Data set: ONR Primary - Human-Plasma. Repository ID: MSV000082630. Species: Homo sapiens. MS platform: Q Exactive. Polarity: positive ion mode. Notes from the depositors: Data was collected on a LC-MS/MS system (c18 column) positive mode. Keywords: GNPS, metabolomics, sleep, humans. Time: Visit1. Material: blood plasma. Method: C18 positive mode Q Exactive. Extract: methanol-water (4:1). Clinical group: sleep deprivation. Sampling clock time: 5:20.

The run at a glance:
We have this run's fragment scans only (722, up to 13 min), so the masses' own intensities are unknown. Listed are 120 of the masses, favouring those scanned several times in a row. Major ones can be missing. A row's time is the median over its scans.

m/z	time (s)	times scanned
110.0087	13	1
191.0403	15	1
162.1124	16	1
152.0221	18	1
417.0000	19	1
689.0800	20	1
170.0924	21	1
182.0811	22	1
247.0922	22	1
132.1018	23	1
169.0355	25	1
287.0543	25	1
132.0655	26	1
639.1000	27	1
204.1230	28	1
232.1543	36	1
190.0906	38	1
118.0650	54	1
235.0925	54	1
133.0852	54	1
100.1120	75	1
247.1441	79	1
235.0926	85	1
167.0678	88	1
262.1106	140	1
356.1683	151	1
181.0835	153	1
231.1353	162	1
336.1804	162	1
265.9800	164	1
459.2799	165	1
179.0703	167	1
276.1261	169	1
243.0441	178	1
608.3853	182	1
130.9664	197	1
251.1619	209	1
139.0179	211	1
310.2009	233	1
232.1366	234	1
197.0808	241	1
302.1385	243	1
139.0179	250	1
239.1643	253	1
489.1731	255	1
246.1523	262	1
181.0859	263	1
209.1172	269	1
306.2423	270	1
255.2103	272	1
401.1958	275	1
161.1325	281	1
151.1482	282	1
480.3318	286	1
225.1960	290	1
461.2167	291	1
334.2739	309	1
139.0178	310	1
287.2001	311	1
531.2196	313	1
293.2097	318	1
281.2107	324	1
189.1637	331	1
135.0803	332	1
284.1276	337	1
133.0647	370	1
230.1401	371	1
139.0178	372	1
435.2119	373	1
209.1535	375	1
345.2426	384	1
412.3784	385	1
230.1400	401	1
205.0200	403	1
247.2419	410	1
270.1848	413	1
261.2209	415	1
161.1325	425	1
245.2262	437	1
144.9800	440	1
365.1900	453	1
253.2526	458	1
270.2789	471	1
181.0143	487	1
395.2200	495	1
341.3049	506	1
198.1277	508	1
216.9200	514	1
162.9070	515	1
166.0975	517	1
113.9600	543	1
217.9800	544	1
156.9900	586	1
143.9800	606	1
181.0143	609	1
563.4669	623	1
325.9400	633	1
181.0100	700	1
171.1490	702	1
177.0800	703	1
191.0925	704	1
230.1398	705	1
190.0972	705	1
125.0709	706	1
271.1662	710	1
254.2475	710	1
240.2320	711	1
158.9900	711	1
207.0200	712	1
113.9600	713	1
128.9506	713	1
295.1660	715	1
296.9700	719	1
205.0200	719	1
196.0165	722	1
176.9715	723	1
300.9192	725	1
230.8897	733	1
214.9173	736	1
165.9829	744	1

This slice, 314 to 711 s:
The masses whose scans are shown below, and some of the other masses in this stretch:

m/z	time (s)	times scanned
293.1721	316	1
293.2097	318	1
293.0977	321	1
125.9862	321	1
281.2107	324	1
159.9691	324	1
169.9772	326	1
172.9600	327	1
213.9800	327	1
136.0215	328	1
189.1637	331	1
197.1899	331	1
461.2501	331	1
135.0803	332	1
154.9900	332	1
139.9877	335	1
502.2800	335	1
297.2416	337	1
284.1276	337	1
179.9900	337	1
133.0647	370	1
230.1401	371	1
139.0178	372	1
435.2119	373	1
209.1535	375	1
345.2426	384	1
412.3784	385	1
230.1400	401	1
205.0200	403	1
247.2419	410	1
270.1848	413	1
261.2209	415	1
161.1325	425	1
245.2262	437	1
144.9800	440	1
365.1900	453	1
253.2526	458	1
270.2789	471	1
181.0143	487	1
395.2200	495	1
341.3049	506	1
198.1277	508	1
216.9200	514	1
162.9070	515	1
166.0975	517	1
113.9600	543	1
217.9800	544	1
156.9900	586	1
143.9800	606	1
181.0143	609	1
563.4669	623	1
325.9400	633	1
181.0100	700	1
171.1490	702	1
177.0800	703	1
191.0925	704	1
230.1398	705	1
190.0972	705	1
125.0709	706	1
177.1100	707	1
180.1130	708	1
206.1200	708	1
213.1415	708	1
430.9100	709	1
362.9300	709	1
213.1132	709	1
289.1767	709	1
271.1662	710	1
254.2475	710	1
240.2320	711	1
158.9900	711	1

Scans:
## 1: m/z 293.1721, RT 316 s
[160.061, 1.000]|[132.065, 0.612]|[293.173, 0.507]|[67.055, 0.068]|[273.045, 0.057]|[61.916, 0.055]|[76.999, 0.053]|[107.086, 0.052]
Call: Fragments with one fitting formula: 160.061 C6H10NO4+, 132.065 C5H10NO3+, 107.086 C8H11+, 67.055 C5H7+.

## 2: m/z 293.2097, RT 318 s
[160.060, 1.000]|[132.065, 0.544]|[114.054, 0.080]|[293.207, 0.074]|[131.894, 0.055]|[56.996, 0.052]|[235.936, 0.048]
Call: Not annotated.

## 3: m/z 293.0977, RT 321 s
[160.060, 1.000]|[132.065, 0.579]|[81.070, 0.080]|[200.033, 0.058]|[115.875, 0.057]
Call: Likely EDTA, O=C(O)CN(CCN(CC(=O)O)CC(=O)O)CC(=O)O (C10H16N2O8, [M+H]+). Likely class: Carboxylic acids and derivatives.
Structure candidates for C10H16N2O8 [M+H]+, most likely first:
EDTA, O=C(O)CN(CCN(CC(=O)O)CC(=O)O)CC(=O)O, p=74%
not listed, p=26%
Annotated peaks:
160.060 C6H10NO4+
132.065 C5H10NO3+
81.070 C6H9+

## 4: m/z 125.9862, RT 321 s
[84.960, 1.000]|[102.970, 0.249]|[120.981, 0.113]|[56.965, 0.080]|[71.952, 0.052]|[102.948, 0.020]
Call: Reads as calcium adduct ion (CaC3H4NO2+).

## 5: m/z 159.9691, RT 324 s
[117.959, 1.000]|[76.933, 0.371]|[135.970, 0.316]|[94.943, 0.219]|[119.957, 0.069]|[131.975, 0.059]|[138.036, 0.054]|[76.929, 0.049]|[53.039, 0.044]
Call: Likely inorganic or metal-containing ion.

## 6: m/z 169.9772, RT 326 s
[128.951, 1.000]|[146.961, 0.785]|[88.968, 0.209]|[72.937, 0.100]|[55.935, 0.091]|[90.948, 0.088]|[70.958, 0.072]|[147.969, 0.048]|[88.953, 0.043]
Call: Likely inorganic or metal-containing ion.

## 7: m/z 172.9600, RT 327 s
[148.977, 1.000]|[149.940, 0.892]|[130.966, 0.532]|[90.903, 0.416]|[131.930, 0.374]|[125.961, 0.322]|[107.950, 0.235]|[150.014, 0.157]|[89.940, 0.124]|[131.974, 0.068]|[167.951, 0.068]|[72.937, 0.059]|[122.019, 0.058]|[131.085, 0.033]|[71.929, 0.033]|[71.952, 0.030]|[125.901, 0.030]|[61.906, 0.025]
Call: Likely inorganic or metal-containing ion.

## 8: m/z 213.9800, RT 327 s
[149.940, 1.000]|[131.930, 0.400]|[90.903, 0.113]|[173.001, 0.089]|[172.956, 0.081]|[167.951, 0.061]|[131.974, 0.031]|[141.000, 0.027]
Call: Likely inorganic or metal-containing ion.

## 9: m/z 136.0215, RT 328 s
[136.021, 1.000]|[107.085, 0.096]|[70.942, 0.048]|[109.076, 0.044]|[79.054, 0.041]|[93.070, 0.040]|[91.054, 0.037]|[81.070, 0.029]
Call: Ion formula probably C7H6NS+.

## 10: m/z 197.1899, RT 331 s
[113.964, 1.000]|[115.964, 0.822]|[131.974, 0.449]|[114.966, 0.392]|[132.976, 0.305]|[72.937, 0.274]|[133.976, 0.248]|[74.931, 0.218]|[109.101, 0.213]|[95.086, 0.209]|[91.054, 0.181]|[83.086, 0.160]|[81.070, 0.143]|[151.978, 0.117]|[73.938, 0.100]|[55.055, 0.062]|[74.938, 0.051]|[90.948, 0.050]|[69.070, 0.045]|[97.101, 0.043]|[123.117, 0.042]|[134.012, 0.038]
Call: Composition C13H25O+; not identified further. Another ion of the same compound would help confirm this. Much of the strong signal is not assigned to this ion.

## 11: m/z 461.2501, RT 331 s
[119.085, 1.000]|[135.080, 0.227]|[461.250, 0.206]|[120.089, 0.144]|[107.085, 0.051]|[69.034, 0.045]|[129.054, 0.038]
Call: Ion formula probably C24H38NaO7+. A better scan would help confirm this.
Annotated peaks:
461.250 precursor
135.080 C9H11O+
119.085 C9H11+
107.085 C8H11+
69.034 C4H5O+

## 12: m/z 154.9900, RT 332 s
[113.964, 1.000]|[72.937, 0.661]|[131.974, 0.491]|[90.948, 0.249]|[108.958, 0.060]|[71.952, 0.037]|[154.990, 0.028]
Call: Likely inorganic or metal-containing ion.

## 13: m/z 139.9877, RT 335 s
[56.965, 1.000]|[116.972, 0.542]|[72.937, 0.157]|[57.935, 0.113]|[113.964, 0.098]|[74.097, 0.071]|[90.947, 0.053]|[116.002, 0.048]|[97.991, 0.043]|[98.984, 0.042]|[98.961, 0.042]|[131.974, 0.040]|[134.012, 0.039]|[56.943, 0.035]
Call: Likely inorganic or metal-containing ion.

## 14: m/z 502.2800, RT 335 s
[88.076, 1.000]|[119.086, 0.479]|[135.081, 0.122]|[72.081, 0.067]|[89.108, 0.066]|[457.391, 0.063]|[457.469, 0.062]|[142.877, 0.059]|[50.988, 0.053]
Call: Fragments with one fitting formula: 135.081 C9H11O+, 119.086 C9H11+, 89.108 C4H13N2+, 88.076 C4H10NO+, 72.081 C4H10N+.

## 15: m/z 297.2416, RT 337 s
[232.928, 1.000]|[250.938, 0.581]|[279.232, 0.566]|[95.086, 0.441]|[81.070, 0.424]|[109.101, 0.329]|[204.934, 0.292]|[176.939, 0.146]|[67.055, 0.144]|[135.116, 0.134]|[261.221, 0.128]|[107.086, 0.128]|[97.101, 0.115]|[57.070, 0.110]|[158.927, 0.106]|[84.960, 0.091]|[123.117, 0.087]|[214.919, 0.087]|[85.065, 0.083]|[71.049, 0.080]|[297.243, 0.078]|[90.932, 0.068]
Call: Composition C18H33O3+; not identified further.
Annotated peaks:
297.243 precursor
279.232 C18H31O2+
261.221 C18H29O+
135.116 C10H15+
123.117 C9H15+
109.101 C8H13+
107.086 C8H11+
97.101 C7H13+
95.086 C7H11+
85.065 C5H9O+
81.070 C6H9+
71.049 C4H7O+
67.055 C5H7+
57.070 C4H9+

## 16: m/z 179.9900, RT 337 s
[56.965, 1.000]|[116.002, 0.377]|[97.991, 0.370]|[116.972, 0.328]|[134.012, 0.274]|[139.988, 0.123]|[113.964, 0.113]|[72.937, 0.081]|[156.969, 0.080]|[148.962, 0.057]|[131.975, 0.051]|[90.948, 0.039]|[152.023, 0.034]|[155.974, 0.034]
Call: Likely inorganic or metal-containing ion.

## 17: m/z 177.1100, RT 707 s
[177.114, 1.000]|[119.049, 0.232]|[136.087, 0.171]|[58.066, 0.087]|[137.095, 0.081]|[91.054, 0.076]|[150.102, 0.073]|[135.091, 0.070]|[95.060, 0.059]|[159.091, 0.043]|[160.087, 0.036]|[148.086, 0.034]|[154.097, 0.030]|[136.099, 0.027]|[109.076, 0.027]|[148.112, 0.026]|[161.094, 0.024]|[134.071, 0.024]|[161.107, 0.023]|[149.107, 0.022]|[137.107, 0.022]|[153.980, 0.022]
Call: Fragments with one fitting formula: 109.076 C6H9N2+, 95.060 C5H7N2+, 58.066 C3H8N+.

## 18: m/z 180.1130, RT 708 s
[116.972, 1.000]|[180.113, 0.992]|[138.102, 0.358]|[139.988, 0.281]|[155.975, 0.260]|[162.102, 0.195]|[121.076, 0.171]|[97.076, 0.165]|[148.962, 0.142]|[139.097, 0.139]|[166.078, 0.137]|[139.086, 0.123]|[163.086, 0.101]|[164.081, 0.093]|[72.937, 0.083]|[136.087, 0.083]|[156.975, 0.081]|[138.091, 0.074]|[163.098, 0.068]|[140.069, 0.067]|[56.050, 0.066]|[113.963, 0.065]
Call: Ion formula probably C9H14N3O+.

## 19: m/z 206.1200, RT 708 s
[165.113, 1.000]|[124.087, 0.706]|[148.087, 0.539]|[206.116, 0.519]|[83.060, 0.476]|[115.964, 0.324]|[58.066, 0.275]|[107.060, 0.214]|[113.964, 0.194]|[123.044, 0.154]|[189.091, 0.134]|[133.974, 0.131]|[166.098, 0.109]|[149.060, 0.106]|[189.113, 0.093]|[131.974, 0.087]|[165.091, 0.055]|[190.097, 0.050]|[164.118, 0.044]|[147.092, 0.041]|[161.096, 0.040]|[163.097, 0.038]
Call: Fragments with one fitting formula: 58.066 C3H8N+.

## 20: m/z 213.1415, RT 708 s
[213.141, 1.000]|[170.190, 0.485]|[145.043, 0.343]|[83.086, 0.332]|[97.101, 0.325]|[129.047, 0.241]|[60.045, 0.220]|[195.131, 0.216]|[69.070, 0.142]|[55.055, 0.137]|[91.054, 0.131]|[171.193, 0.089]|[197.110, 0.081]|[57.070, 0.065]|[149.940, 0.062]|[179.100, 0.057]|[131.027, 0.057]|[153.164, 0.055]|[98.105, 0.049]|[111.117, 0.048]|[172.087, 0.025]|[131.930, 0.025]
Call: Precursor loses H2O to 195.131. Fragments with one fitting formula: 153.164 C11H21+, 111.117 C8H15+, 97.101 C7H13+, 83.086 C6H11+, 69.070 C5H9+, 57.070 C4H9+, 55.055 C4H7+.

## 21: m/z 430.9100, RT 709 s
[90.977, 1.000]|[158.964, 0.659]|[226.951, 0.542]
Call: Likely salt cluster ion.

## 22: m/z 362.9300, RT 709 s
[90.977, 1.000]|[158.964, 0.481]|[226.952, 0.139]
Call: Likely salt cluster ion.

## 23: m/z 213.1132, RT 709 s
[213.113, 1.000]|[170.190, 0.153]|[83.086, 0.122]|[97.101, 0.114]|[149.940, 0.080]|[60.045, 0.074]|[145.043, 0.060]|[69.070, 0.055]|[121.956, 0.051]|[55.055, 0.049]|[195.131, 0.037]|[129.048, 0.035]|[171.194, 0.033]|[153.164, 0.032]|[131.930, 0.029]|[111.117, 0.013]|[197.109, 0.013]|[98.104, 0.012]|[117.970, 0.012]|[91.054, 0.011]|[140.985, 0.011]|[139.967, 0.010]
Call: Likely inorganic or metal-containing ion. A better scan would help confirm this.

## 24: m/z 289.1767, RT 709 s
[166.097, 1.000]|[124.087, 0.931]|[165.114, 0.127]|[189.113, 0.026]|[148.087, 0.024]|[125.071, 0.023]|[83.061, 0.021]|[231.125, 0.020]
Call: Ion C14H21N6O+, likely [M+H]+ of C14H20N6O; structure open. A better scan would help confirm this.
Annotated peaks:
166.097 C8H12N3O+
165.114 C8H13N4+
124.087 C6H10N3+

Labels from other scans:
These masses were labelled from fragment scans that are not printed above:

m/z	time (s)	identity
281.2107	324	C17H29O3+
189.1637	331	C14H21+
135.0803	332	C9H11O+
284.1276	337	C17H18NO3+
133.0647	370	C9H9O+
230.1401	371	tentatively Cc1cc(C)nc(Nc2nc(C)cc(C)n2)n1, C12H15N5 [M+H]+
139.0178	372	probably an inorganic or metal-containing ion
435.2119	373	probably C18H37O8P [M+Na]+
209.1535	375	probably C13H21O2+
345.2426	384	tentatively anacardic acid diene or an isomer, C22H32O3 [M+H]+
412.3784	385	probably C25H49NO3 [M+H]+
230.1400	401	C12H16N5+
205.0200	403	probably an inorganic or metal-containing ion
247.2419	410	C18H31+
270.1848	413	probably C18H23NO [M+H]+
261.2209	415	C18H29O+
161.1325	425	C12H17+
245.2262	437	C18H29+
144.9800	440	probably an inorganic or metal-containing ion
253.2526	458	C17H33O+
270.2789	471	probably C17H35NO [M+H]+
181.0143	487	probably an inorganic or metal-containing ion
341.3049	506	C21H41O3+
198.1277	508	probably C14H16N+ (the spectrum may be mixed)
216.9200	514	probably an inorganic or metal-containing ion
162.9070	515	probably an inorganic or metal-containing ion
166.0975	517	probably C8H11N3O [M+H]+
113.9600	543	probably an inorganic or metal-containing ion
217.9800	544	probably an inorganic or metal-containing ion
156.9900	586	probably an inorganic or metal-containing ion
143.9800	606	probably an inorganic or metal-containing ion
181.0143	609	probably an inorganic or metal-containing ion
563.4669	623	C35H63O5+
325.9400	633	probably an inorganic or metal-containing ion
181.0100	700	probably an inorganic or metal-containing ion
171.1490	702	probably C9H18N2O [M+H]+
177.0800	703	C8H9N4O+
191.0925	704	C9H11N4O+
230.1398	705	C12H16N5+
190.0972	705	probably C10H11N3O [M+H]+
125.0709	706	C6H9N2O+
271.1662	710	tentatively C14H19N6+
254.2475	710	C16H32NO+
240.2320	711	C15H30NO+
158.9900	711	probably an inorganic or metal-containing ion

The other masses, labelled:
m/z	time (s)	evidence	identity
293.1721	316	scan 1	not assigned
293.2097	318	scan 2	not assigned
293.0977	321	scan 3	likely EDTA, C10H16N2O8 [M+H]+, usually a lab contaminant
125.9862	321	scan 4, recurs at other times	probably a calcium adduct ion (perhaps background, or a peak's tail)
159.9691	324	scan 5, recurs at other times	probably an inorganic or metal-containing ion (perhaps background, or a peak's tail)
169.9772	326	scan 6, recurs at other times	probably an inorganic or metal-containing ion (perhaps background, or a peak's tail)
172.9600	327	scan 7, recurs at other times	probably an inorganic or metal-containing ion (perhaps background, or a peak's tail)
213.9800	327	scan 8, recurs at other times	probably an inorganic or metal-containing ion (perhaps background, or a peak's tail)
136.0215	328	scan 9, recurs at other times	tentatively C7H6NS+ (perhaps background, or a peak's tail)
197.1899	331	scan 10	probably C13H25O+ (the spectrum may be mixed)
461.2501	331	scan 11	tentatively C24H38NaO7+
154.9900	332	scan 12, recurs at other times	probably an inorganic or metal-containing ion (perhaps background, or a peak's tail)
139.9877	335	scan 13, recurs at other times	probably an inorganic or metal-containing ion (perhaps background, or a peak's tail)
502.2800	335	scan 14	not assigned
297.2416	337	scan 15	C18H33O3+
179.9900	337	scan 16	probably an inorganic or metal-containing ion
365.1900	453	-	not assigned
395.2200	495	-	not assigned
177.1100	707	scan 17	not assigned
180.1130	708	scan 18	tentatively C9H14N3O+
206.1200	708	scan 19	not assigned
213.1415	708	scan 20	not assigned
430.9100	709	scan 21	probably a salt cluster ion
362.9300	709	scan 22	probably a salt cluster ion
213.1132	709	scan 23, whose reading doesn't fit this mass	not assigned
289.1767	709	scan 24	probably C14H20N6O [M+H]+